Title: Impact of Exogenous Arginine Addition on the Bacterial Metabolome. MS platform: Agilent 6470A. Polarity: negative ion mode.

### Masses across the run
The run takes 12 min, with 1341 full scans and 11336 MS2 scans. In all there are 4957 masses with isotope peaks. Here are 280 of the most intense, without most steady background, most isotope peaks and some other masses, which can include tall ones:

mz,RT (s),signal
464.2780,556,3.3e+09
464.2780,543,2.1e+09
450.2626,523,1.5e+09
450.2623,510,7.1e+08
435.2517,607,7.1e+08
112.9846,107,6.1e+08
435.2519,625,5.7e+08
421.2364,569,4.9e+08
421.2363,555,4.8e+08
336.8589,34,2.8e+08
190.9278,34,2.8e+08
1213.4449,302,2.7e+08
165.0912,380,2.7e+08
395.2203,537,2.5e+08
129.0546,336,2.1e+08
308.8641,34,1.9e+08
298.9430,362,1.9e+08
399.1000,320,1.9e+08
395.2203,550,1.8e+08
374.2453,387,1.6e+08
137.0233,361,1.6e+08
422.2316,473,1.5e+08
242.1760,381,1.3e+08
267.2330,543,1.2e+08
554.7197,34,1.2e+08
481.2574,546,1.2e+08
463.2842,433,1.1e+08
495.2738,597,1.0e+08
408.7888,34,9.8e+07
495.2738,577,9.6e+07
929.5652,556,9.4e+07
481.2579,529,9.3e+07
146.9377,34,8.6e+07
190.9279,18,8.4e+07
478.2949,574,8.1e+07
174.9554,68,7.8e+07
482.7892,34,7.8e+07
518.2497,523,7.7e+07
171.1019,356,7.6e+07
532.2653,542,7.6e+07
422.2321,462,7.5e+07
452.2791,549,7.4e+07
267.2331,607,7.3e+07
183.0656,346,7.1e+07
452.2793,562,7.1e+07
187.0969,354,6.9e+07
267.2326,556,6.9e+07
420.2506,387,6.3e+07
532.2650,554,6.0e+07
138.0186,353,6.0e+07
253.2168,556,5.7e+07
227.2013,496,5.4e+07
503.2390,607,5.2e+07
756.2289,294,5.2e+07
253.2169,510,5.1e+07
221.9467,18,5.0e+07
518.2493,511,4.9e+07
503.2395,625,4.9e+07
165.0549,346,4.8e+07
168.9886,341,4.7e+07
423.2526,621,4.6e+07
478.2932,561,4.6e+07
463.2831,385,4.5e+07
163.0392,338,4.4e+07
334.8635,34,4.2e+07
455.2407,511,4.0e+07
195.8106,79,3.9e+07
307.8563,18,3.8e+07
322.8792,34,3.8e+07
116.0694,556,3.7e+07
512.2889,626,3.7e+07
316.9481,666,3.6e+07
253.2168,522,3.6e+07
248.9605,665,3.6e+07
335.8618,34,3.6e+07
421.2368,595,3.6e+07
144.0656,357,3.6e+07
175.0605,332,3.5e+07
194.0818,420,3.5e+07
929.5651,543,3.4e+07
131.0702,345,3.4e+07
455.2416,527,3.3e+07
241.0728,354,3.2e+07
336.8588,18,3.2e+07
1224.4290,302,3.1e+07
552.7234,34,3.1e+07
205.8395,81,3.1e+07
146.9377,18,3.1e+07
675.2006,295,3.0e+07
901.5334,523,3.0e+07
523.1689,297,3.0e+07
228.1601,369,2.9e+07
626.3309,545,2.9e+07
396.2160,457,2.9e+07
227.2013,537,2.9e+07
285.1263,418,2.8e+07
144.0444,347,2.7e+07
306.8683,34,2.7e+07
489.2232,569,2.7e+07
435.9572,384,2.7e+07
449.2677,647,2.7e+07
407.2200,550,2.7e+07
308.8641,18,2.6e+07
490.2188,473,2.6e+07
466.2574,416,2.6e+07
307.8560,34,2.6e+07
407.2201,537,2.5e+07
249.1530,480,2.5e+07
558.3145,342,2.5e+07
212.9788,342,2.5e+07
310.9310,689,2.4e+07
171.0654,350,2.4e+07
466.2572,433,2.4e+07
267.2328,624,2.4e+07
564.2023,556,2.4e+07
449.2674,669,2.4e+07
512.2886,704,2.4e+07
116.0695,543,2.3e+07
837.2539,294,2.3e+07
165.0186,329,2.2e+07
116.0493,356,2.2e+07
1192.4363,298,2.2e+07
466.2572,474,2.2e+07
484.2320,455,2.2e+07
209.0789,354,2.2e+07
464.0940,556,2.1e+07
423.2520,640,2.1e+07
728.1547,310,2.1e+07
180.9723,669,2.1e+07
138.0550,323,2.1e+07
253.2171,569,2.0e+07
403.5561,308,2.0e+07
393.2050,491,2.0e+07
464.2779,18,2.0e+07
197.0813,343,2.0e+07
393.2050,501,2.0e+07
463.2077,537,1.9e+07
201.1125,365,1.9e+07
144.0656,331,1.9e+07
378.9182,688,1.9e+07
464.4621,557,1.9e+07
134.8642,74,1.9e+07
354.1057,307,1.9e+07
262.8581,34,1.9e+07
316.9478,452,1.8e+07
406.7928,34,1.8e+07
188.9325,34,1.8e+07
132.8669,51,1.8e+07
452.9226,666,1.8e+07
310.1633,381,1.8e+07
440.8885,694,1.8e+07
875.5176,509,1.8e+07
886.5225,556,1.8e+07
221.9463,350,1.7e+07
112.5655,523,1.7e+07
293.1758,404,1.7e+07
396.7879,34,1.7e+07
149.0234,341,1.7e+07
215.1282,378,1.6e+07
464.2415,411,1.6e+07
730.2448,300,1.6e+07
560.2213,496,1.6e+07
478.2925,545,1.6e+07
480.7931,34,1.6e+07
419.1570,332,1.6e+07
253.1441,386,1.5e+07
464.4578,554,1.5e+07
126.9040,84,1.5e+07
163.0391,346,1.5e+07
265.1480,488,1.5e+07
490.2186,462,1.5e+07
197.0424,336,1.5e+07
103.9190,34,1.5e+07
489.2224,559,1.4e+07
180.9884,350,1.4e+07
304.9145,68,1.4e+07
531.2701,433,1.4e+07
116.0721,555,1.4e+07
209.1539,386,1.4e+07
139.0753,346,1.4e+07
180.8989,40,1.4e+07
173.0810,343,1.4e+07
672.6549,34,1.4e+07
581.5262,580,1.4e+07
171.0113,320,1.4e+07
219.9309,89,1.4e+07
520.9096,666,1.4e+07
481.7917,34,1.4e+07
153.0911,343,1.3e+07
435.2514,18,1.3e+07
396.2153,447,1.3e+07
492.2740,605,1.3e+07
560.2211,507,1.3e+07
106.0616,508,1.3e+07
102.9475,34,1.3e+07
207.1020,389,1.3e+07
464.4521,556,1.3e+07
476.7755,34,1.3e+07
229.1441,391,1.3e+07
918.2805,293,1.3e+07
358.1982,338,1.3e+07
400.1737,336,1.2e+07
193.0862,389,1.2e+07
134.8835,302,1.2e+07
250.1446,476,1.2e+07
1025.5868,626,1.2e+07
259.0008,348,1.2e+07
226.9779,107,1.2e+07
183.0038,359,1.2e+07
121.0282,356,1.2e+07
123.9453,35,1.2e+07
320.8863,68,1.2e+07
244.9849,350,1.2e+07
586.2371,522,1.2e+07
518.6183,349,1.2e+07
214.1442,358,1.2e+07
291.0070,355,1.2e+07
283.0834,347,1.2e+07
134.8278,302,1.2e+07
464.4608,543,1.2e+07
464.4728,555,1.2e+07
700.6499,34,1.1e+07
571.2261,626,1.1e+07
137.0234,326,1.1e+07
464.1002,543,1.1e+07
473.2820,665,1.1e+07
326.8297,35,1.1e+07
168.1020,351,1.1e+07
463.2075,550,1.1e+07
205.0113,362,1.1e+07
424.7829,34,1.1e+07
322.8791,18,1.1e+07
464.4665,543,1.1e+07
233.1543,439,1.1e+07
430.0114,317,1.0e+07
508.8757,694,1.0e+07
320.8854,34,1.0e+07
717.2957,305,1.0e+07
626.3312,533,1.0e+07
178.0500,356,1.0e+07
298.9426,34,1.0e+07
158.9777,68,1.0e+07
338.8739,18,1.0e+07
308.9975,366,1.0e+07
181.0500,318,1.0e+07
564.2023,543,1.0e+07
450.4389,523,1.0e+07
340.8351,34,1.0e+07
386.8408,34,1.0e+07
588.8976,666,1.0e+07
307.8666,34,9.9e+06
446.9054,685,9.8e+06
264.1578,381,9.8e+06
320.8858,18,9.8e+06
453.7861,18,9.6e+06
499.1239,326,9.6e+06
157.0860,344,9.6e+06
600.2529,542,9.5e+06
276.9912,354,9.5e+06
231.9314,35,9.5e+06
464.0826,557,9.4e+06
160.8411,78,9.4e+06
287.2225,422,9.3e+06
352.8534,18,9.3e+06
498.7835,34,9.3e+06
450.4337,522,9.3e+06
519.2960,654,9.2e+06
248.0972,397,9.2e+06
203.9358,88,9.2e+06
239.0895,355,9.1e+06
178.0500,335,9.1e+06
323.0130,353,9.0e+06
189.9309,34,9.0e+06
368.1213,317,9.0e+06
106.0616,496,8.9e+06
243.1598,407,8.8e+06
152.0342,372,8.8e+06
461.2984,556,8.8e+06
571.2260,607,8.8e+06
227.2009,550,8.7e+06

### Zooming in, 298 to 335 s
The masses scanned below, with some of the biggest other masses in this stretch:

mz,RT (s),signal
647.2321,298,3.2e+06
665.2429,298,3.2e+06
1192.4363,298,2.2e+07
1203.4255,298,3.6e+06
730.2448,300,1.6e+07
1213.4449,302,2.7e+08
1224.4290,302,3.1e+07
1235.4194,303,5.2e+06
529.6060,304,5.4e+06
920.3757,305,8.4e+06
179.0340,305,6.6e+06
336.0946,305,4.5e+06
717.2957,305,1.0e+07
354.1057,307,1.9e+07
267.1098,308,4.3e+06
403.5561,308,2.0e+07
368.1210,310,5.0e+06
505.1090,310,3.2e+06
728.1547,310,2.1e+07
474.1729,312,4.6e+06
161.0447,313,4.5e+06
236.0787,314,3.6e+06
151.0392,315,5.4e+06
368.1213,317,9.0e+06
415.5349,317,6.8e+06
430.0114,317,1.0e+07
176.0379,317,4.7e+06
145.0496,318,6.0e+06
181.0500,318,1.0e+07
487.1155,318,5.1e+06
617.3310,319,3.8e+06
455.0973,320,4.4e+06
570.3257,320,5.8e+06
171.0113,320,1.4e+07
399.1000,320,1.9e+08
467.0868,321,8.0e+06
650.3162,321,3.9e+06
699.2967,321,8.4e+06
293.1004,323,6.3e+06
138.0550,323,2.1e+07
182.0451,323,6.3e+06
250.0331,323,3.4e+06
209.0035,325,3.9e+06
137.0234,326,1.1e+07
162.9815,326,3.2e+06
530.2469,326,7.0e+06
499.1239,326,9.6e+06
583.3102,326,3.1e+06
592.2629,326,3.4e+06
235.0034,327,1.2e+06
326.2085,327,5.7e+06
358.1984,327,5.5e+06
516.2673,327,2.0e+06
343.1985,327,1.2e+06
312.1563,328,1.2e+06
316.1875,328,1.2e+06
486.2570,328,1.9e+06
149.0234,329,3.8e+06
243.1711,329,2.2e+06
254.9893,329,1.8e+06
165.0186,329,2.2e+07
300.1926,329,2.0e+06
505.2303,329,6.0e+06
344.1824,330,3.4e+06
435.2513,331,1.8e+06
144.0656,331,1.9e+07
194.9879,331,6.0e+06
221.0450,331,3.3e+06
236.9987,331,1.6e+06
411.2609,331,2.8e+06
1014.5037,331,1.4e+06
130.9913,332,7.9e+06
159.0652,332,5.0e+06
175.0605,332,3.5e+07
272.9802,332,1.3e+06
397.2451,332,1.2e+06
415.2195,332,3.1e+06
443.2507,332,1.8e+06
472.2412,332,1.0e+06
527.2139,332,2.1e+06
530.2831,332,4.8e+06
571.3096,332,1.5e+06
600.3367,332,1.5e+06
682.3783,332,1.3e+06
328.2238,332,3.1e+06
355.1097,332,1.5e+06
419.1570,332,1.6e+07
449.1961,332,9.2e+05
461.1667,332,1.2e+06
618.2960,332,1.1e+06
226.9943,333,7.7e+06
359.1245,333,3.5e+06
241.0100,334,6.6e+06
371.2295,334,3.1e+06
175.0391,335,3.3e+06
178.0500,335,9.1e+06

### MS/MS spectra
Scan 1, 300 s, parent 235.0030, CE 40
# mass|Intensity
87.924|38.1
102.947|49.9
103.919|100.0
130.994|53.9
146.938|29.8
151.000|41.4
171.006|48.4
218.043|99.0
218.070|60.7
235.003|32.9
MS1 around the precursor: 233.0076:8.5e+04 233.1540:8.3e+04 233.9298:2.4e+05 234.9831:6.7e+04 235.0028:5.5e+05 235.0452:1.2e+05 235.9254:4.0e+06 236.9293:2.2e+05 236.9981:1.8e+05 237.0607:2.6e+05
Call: Reads as inorganic or metal-containing ion.

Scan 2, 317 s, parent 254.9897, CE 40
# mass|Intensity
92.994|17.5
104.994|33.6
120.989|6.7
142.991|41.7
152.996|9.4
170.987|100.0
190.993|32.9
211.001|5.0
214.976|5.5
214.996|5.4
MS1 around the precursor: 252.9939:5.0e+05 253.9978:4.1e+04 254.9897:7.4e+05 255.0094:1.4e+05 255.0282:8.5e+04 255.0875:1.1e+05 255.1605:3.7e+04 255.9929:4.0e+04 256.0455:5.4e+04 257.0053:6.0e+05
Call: Best ion formula, uncertain: C6H2F7O3-.
Fragment ions:
m/z 92.994 C3F3-
m/z 104.994 C4F3-
m/z 120.989 C4F3O-
m/z 142.991 C4F5-
m/z 190.993 C5HF6O- (loss of CHFO2)
m/z 211.001 C5H2F7O- (loss of CO2)

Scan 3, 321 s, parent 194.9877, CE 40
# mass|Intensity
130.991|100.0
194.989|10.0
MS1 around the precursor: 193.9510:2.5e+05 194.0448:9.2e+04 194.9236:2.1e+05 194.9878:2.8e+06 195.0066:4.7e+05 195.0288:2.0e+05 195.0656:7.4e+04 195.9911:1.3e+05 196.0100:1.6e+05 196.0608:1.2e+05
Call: Best ion formula, uncertain: C4HF6O2-.
Ranked candidates for C4H2F6O2 [M-H]-:
3,3,3-trifluoro-2-(trifluoromethyl)propanoic acid, O=C(O)C(C(F)(F)F)C(F)(F)F: 28%
something else: 72%
Fragment ions:
m/z 130.991 C3F5- (loss of CHFO2)
m/z 194.989 precursor

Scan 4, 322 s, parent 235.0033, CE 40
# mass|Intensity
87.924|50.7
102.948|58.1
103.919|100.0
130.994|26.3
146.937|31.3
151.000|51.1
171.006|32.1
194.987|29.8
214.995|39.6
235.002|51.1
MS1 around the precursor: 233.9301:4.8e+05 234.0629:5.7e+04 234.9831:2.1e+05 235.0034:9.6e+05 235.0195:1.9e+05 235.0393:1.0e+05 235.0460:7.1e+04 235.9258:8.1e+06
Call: Composition C6H4F5O4-; not identified further.

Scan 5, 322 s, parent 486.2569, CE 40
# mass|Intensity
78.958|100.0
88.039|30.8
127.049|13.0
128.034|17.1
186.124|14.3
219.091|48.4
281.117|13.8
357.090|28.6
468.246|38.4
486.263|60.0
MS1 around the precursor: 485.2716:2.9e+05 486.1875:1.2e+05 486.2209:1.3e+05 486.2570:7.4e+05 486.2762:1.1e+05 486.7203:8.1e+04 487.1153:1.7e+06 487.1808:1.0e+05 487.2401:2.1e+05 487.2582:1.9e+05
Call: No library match. No confident formula. Neutral losses: H2O to 468.246.

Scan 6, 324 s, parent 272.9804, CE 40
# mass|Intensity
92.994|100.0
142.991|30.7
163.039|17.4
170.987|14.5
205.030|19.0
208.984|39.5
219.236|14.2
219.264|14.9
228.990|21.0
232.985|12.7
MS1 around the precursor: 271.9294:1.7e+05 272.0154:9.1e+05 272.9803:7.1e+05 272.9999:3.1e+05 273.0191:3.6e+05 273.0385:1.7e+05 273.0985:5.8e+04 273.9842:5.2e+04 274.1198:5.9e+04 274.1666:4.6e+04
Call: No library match. No confident formula. The spectrum may be mixed.

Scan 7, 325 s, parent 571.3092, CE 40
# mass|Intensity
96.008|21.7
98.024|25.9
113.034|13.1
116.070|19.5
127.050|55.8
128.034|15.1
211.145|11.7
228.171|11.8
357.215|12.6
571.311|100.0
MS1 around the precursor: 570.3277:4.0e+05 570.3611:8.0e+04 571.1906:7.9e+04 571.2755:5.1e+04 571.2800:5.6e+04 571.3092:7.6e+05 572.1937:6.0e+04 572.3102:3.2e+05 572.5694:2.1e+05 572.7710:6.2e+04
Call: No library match. No confident formula.

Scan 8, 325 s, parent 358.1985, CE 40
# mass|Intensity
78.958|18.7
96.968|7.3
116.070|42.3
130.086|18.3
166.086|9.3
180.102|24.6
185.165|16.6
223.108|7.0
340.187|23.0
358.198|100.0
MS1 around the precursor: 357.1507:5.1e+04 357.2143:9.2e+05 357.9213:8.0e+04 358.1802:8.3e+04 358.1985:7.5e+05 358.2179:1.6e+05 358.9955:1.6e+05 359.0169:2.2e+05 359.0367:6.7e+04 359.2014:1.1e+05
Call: C16H28N3O6-; most likely C16H29N3O6 as [M-H]-. No structure assigned.
Ranked candidates for C16H29N3O6 [M-H]-:
Glu-Leu-Val, CC(C)CC(NC(=O)C(N)CCC(=O)O)C(=O)NC(C(=O)O)C(C)C: 19%
Glu-Ile-Val, CCC(C)C(NC(=O)C(N)CCC(=O)O)C(=O)NC(C(=O)O)C(C)C: 10%
something else: 71%
Fragment ions:
m/z 116.070 C5H10NO2-
m/z 130.086 C6H12NO2-
m/z 166.086 C9H12NO2-
m/z 180.102 C10H14NO2-
m/z 185.165 C10H21N2O-
m/z 223.108 C11H15N2O3-
m/z 340.187 C16H26N3O5- (loss of H2O)
m/z 358.198 precursor

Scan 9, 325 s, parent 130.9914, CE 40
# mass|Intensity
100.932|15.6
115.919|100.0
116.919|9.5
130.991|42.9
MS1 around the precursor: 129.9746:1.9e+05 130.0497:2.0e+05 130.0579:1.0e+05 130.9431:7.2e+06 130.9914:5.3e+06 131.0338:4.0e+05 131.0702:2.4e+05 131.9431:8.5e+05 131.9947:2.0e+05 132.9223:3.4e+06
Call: Comes out with scan 3, which has this ion among its fragments, so it may be a piece formed before the scan. Going by this scan only: Reads as inorganic or metal-containing ion. The spectrum may be mixed.

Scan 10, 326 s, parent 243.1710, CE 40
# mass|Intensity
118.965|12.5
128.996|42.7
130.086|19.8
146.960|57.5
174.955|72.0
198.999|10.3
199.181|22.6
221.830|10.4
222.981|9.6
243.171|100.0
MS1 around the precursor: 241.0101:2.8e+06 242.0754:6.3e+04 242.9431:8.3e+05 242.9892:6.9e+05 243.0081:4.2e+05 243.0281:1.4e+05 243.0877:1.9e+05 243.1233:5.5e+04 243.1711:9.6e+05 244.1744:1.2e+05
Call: C12H23N2O3-; most likely C12H24N2O3 as [M-H]-. No structure assigned. The spectrum may be mixed.

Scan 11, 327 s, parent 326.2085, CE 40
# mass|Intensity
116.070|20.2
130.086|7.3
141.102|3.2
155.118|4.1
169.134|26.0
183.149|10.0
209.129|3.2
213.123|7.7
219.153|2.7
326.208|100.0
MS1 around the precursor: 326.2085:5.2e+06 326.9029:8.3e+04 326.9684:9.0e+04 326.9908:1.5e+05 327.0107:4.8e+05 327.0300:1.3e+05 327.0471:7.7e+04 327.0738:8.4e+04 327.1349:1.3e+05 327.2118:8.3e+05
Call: C16H28N3O4-; most likely C16H29N3O4 as [M-H]-. No structure assigned.
Ranked candidates for C16H29N3O4 [M-H]-:
Ile-Pro-Val, CCC(C)C(N)C(=O)N1CCCC1C(=O)NC(C(=O)O)C(C)C: 18%
Leu-Pro-Val, CC(C)CC(N)C(=O)N1CCCC1C(=O)NC(C(=O)O)C(C)C: 4%
something else: 78%
Fragment ions:
m/z 116.070 C5H10NO2-
m/z 130.086 C6H12NO2-
m/z 141.102 C7H13N2O-
m/z 155.118 C8H15N2O-
m/z 169.134 C9H17N2O-
m/z 183.149 C10H19N2O-
m/z 209.129 C11H17N2O2-
m/z 213.123 C10H17N2O3-
m/z 326.208 precursor

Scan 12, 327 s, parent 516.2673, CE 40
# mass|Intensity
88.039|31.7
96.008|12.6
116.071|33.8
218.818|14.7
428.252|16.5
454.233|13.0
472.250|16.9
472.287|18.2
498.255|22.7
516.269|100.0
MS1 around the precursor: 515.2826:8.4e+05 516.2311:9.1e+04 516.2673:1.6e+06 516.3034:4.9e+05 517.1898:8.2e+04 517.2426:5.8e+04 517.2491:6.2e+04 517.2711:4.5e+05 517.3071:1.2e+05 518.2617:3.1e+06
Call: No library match. No confident formula. Neutral losses: H2O to 498.255.

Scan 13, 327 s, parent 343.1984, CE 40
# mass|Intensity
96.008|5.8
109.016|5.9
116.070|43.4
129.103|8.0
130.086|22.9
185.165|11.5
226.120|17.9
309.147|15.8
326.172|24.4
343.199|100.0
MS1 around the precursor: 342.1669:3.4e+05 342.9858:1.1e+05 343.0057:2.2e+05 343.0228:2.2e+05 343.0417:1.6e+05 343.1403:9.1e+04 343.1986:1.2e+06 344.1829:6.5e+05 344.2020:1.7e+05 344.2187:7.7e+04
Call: C15H27N4O5-; most likely C15H28N4O5 as [M-H]-. No structure assigned.
Fragment ions:
m/z 96.008 C4H2NO2-
m/z 116.070 C5H10NO2-
m/z 129.103 C6H13N2O-
m/z 130.086 C6H12NO2-
m/z 185.165 C10H21N2O-
m/z 326.172 C15H24N3O5- (loss of NH3)
m/z 343.199 precursor

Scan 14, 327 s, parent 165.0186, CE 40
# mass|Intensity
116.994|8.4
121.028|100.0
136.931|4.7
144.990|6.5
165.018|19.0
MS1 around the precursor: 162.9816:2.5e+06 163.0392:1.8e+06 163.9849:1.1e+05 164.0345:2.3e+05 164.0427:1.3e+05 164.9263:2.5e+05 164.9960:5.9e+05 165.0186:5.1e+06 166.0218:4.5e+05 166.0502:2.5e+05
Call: C8H5O4-; most likely C8H6O4 as [M-H]-. No structure assigned.
Ranked candidates for C8H6O4 [M-H]-:
Terephthalic acid, O=C(O)c1ccc(C(=O)O)cc1: 28%
something else: 72%
Fragment ions:
m/z 121.028 C7H5O2- (loss of CO2)
m/z 165.018 precursor

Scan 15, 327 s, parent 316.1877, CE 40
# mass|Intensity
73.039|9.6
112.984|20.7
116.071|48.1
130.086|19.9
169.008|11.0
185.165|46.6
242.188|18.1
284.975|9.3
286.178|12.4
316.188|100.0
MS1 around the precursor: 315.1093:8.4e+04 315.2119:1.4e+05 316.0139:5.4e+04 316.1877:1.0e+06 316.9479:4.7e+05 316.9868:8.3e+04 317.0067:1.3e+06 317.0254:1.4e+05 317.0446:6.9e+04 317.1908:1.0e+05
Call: C14H26N3O5-; most likely C14H27N3O5 as [M-H]-. No structure assigned.
Fragment ions:
m/z 73.039 C2H5N2O-
m/z 116.071 C5H10NO2-
m/z 130.086 C6H12NO2-
m/z 185.165 C10H21N2O-
m/z 286.178 C13H24N3O4- (loss of CH2O)
m/z 316.188 precursor

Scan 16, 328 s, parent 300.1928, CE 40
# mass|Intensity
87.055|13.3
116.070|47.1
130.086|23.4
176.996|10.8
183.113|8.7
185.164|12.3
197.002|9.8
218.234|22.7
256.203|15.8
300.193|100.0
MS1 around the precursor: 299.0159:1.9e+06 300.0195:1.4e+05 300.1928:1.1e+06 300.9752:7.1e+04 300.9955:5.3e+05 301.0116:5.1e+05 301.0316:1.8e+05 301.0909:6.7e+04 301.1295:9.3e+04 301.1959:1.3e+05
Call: C14H26N3O4-; most likely C14H27N3O4 as [M-H]-. No structure assigned.
Fragment ions:
m/z 87.055 C3H7N2O-
m/z 116.070 C5H10NO2-
m/z 130.086 C6H12NO2-
m/z 183.113 C9H15N2O2-
m/z 185.164 C10H21N2O-
m/z 256.203 C13H26N3O2- (loss of CO2)
m/z 300.193 precursor

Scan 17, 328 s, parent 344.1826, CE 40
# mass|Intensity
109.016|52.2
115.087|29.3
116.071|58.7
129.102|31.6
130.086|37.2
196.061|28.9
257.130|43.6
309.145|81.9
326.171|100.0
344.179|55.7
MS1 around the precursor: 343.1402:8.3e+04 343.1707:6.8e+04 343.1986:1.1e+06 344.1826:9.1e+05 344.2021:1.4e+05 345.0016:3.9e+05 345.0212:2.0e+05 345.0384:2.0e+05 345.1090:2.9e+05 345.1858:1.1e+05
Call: C15H26N3O6-; most likely C15H27N3O6 as [M-H]-. No structure assigned.
Fragment ions:
m/z 115.087 C5H11N2O-
m/z 116.071 C5H10NO2-
m/z 129.102 C6H13N2O-
m/z 130.086 C6H12NO2-
m/z 196.061 C9H10NO4-
m/z 309.145 C15H21N2O5- (loss of H2O + NH3)
m/z 326.171 C15H24N3O5- (loss of H2O)
m/z 344.179 precursor

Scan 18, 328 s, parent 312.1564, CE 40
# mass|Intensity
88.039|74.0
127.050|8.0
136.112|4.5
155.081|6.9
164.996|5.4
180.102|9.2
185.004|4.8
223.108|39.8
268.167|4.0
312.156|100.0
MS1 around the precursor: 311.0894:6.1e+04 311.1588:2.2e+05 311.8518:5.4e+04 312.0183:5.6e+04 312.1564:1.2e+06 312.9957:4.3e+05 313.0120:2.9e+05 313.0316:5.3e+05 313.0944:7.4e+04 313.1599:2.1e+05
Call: Composition C14H22N3O5-; not identified further.
Fragment ions:
m/z 88.039 C3H6NO2-
m/z 127.050 C5H7N2O2-
m/z 136.112 C9H14N-
m/z 155.081 C7H11N2O2-
m/z 180.102 C10H14NO2-
m/z 223.108 C11H15N2O3- (loss of C3H7NO2)
m/z 268.167 C13H22N3O3- (loss of CO2)
m/z 312.156 precursor

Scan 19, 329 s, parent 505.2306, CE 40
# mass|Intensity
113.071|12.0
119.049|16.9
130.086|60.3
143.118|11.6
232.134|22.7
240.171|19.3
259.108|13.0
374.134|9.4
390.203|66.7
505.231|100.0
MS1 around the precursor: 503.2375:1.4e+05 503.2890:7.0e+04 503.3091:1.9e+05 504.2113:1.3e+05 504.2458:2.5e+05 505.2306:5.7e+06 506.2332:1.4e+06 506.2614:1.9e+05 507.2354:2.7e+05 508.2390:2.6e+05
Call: C24H33N4O8-; most likely C24H34N4O8 as [M-H]-. No structure assigned.
Fragment ions:
m/z 113.071 C5H9N2O-
m/z 119.049 C8H7O-
m/z 130.086 C6H12NO2-
m/z 143.118 C7H15N2O-
m/z 232.134 C14H18NO2-
m/z 240.171 C12H22N3O2-
m/z 259.108 C14H15N2O3-
m/z 390.203 C20H28N3O5-
m/z 505.231 precursor

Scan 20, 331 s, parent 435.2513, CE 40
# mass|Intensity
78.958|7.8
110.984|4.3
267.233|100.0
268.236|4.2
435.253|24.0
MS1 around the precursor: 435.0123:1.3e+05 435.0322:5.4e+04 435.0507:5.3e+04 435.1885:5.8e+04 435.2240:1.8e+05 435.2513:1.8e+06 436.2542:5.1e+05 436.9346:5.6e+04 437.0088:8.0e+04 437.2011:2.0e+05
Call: Lipid LPA 18:1 (C21H41O7P, [M-H]-); chains and positions are not fixed.
Fragment ions:
m/z 78.958 O3P-
m/z 110.984 CH4O4P-
m/z 267.233 C17H31O2-
m/z 435.253 precursor

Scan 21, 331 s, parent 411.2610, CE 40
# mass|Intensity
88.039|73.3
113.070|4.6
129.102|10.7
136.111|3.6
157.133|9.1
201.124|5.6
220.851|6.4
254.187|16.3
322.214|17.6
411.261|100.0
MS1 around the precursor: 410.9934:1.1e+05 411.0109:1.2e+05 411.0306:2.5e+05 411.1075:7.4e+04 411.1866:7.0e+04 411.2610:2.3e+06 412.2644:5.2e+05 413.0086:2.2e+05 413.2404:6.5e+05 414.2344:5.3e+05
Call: Composition C20H35N4O5-; not identified further.
Fragment ions:
m/z 88.039 C3H6NO2-
m/z 113.070 C5H9N2O-
m/z 129.102 C6H13N2O-
m/z 136.111 C9H14N-
m/z 157.133 C8H17N2O-
m/z 201.124 C9H17N2O3-
m/z 254.187 C13H24N3O2-
m/z 322.214 C17H28N3O3- (loss of C3H7NO2)
m/z 411.261 precursor

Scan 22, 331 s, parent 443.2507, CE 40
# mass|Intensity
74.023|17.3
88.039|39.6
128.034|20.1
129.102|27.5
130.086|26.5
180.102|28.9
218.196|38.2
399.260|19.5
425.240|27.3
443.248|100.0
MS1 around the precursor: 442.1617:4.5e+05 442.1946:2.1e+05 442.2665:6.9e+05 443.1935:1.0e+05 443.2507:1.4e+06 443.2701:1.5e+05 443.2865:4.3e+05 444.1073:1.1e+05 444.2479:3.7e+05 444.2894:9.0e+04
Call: Composition C20H35N4O7-; not identified further. This ion alone may not settle the call.
Fragment ions:
m/z 74.023 C2H4NO2-
m/z 88.039 C3H6NO2-
m/z 128.034 C5H6NO3-
m/z 129.102 C6H13N2O-
m/z 130.086 C6H12NO2-
m/z 180.102 C10H14NO2-
m/z 399.260 C19H35N4O5- (loss of CO2)
m/z 425.240 C20H33N4O6- (loss of H2O)
m/z 443.248 precursor

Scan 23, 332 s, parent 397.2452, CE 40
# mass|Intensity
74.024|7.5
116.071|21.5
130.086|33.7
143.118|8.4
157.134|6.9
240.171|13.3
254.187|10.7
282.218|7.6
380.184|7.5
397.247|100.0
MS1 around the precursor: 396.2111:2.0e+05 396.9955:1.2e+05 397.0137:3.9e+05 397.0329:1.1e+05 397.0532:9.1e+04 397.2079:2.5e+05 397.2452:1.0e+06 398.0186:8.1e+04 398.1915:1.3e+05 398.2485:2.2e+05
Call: C19H33N4O5-; most likely C19H34N4O5 as [M-H]-. No structure assigned.
Fragment ions:
m/z 74.024 C2H4NO2-
m/z 116.071 C5H10NO2-
m/z 130.086 C6H12NO2-
m/z 143.118 C7H15N2O-
m/z 157.134 C8H17N2O-
m/z 240.171 C12H22N3O2-
m/z 282.218 C15H28N3O2-
m/z 397.247 precursor

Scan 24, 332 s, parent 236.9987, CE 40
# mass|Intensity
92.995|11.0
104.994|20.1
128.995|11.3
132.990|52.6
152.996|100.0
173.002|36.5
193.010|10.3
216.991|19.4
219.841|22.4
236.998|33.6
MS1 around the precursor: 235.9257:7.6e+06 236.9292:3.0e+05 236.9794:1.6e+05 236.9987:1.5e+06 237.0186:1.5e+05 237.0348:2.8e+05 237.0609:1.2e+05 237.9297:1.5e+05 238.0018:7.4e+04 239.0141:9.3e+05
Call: Composition C6H3F6O3-; not identified further.
Fragment ions:
m/z 92.995 C3F3-
m/z 104.994 C4F3-
m/z 173.002 C5H2F5O- (loss of CHFO2)
m/z 216.991 C6H2F5O3- (loss of HF)
m/z 236.998 precursor

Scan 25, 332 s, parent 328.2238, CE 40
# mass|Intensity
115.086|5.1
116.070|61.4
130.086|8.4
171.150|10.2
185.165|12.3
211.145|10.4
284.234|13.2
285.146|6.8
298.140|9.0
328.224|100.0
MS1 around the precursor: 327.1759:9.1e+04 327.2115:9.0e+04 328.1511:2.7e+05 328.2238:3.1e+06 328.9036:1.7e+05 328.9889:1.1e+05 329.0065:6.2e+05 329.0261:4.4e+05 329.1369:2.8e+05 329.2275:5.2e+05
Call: C16H30N3O4-; most likely C16H31N3O4 as [M-H]-. No structure assigned.
Fragment ions:
m/z 115.086 C5H11N2O-
m/z 116.070 C5H10NO2-
m/z 130.086 C6H12NO2-
m/z 171.150 C9H19N2O-
m/z 185.165 C10H21N2O-
m/z 211.145 C11H19N2O2-
m/z 284.234 C15H30N3O2- (loss of CO2)
m/z 328.224 precursor

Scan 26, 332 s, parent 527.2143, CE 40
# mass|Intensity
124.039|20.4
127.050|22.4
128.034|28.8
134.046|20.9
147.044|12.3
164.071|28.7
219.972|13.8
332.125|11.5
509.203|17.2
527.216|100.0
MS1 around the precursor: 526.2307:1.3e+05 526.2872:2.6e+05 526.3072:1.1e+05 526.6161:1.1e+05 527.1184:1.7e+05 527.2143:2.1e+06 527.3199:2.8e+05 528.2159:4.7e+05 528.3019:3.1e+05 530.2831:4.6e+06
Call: C26H31N4O8-; most likely C26H32N4O8 as [M-H]-. No structure assigned.
Ranked candidates for C26H32N4O8 [M-H]-:
NC(Cc1ccccc1)C(=O)NC(CCC(=O)O)C(=O)NC(CO)C(=O)NC(Cc1ccccc1)C(=O)O (in silico): 18%
something else: 82%
Fragment ions:
m/z 124.039 C6H6NO2-
m/z 127.050 C5H7N2O2-
m/z 128.034 C5H6NO3-
m/z 134.046 C4H8NO4-
m/z 147.044 C9H7O2-
m/z 164.071 C9H10NO2-
m/z 509.203 C26H29N4O7- (loss of H2O)
m/z 527.216 precursor

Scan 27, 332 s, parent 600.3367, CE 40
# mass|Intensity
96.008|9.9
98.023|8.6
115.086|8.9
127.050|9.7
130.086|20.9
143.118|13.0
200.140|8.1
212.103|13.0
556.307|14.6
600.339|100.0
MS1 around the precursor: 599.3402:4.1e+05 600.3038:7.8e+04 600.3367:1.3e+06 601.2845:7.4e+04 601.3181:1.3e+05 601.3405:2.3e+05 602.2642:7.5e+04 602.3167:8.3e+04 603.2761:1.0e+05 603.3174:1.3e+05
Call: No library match. No confident formula.

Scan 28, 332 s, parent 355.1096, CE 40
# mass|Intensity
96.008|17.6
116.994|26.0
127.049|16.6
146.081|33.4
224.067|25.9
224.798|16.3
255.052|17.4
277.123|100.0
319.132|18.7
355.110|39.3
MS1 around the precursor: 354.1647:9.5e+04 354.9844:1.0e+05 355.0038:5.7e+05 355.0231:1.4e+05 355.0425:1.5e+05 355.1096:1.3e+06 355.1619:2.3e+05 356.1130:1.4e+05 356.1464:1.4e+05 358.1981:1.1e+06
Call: C13H24ClN2O5S-; most likely C13H24N2O5S as [M+Cl]-. No structure assigned. This ion alone may not settle the call.
Fragment ions:
m/z 96.008 C4H2NO2-
m/z 116.994 C2HN2O4-
m/z 127.049 C5H7N2O2-
m/z 146.081 C6H12NO3-
m/z 224.067 C8H15ClNO4-
m/z 255.052 C11H12ClN2O3-
m/z 277.123 C11H21N2O4S- (loss of C2H3ClO)
m/z 319.132 C13H23N2O5S- (loss of HCl)
m/z 355.110 precursor

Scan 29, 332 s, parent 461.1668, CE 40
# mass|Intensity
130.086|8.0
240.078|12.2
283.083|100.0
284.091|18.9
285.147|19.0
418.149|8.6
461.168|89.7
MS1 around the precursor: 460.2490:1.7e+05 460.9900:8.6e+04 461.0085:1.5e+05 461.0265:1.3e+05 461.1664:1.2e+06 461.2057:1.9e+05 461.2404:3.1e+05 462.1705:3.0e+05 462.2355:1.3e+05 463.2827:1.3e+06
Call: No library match. Ranked ion formulas (unconfirmed): C21H25N4O8-, score 0.30.

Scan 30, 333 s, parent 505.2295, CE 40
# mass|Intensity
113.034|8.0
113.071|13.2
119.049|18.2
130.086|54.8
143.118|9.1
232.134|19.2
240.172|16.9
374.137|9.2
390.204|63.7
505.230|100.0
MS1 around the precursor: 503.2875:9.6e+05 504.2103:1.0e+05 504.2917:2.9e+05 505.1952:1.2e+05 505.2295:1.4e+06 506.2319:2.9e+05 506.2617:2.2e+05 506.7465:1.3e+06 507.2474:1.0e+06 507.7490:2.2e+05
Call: Composition C24H33N4O8-; not identified further.
Fragment ions:
m/z 113.034 C4H5N2O2-
m/z 113.071 C5H9N2O-
m/z 119.049 C8H7O-
m/z 130.086 C6H12NO2-
m/z 143.118 C7H15N2O-
m/z 232.134 C14H18NO2-
m/z 505.230 precursor

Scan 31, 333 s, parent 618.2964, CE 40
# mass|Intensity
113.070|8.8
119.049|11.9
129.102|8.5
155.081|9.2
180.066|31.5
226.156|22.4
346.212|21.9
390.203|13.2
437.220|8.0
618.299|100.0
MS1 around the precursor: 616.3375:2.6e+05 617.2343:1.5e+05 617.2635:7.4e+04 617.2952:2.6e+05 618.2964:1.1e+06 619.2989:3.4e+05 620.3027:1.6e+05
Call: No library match. No confident formula.

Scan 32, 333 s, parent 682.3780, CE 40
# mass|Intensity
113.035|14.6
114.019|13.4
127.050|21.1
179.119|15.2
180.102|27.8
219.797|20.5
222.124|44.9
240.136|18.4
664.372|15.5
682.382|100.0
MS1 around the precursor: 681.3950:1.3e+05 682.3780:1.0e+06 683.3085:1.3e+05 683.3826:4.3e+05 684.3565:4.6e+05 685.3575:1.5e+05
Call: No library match. No confident formula.

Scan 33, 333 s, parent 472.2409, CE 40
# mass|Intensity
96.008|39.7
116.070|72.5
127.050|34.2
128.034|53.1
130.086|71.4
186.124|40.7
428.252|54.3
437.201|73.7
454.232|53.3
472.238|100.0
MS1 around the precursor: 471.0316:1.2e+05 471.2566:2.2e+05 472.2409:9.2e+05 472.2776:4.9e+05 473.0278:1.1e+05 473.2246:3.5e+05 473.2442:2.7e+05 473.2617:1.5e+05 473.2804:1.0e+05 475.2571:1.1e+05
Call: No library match. Ranked ion formulas (unconfirmed): C26H32F2N3O3-, score 0.16. Neutral losses: H2O + NH3 to 437.201, CO2 to 428.252.

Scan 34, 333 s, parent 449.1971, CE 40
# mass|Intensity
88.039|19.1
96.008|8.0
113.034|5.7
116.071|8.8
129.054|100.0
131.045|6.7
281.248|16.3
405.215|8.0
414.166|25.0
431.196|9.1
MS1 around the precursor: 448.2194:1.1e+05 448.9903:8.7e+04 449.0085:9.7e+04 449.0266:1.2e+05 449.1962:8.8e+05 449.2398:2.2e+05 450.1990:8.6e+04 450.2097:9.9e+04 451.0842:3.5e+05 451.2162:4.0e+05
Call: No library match. No confident formula.

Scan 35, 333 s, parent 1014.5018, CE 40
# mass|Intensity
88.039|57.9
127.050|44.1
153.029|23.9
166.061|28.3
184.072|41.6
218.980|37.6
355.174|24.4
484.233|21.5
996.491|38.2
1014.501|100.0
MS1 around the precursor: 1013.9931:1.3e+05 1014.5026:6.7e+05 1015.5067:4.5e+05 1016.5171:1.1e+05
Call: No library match. No confident formula. Neutral losses: H2O to 996.491.

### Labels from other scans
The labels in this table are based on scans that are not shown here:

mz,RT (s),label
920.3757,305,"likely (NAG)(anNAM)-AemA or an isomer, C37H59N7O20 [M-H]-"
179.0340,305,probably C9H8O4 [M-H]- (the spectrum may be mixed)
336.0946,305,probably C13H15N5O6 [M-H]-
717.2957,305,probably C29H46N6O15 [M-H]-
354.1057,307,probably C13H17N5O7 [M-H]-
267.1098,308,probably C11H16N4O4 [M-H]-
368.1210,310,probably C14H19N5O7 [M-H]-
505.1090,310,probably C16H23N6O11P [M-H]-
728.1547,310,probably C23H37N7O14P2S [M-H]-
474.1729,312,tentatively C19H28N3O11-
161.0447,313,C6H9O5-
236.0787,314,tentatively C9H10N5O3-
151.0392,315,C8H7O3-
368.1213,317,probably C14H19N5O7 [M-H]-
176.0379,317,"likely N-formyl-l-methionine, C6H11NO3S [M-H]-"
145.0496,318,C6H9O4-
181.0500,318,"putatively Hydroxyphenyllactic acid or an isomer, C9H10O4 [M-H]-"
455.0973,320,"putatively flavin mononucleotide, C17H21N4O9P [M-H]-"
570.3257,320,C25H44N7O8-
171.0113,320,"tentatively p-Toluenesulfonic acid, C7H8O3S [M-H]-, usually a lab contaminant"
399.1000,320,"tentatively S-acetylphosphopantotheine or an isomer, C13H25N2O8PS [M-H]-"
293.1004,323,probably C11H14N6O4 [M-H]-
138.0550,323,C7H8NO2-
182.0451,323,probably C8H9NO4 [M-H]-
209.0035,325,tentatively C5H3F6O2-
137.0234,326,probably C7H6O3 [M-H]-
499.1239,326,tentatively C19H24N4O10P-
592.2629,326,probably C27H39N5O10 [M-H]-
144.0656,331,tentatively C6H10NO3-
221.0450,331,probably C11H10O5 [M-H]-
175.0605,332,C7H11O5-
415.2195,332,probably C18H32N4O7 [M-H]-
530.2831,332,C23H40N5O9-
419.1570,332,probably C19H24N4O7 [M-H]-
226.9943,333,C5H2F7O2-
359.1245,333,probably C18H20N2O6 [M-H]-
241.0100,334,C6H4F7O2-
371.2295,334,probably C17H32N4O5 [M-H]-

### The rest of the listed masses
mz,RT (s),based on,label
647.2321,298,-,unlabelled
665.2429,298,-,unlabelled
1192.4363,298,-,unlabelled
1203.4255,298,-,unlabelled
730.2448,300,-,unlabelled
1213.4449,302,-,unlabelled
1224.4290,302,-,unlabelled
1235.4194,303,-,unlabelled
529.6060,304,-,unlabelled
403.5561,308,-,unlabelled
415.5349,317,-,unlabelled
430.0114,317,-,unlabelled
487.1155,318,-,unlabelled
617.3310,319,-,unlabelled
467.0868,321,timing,probably [M-H+HCOONa]- of the molecule that gives 399.1000 (tentatively S-acetylphosphopantotheine or an isomer)
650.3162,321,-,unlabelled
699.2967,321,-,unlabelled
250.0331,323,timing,probably [M-H+HCOONa]- of the molecule that gives 182.0451 (C8H9NO4)
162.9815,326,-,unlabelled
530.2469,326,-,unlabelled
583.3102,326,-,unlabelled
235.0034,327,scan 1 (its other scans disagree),probably an inorganic or metal-containing ion
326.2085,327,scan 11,probably C16H29N3O4 [M-H]-
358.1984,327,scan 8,probably C16H29N3O6 [M-H]-
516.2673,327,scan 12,unlabelled
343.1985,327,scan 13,probably C15H28N4O5 [M-H]-
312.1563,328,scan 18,C14H22N3O5-
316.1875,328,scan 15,probably C14H27N3O5 [M-H]-
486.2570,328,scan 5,unlabelled
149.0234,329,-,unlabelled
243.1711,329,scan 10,probably C12H24N2O3 [M-H]- (the spectrum may be mixed)
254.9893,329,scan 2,tentatively C6H2F7O3-
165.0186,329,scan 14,probably C8H6O4 [M-H]-
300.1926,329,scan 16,probably C14H27N3O4 [M-H]-
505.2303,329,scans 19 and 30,probably C24H34N4O8 [M-H]-
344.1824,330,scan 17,probably C15H27N3O6 [M-H]-
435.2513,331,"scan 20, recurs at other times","LPA 18:1, C21H41O7P [M-H]- (perhaps background, or a peak's tail)"
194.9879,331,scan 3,tentatively C4HF6O2-
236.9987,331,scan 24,C6H3F6O3-
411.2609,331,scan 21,C20H35N4O5-
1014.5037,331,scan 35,unlabelled
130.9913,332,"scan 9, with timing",probably an in-source fragment of the molecule that gives 194.9879 (tentatively C4HF6O2-)
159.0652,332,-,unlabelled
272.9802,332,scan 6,unlabelled
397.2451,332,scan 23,probably C19H34N4O5 [M-H]-
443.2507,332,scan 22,probably C20H35N4O7-
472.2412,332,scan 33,unlabelled
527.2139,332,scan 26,probably C26H32N4O8 [M-H]-
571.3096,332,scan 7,unlabelled
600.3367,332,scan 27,unlabelled
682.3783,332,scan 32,unlabelled
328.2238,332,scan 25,probably C16H31N3O4 [M-H]-
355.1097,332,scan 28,probably C13H24N2O5S [M+Cl]-
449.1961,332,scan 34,unlabelled
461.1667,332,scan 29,unlabelled
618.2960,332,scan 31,unlabelled
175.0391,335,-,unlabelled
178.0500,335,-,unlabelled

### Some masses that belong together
- At 320 s, 2 masses probably come from one molecule, tentatively S-acetylphosphopantotheine or an isomer (C13H25N2O8PS): 399.1000 [M-H]- and 467.0868 [M-H+HCOONa]-.
- At 323 s, 2 masses probably come from one molecule, C8H9NO4: 182.0451 [M-H]- and 250.0331 [M-H+HCOONa]-.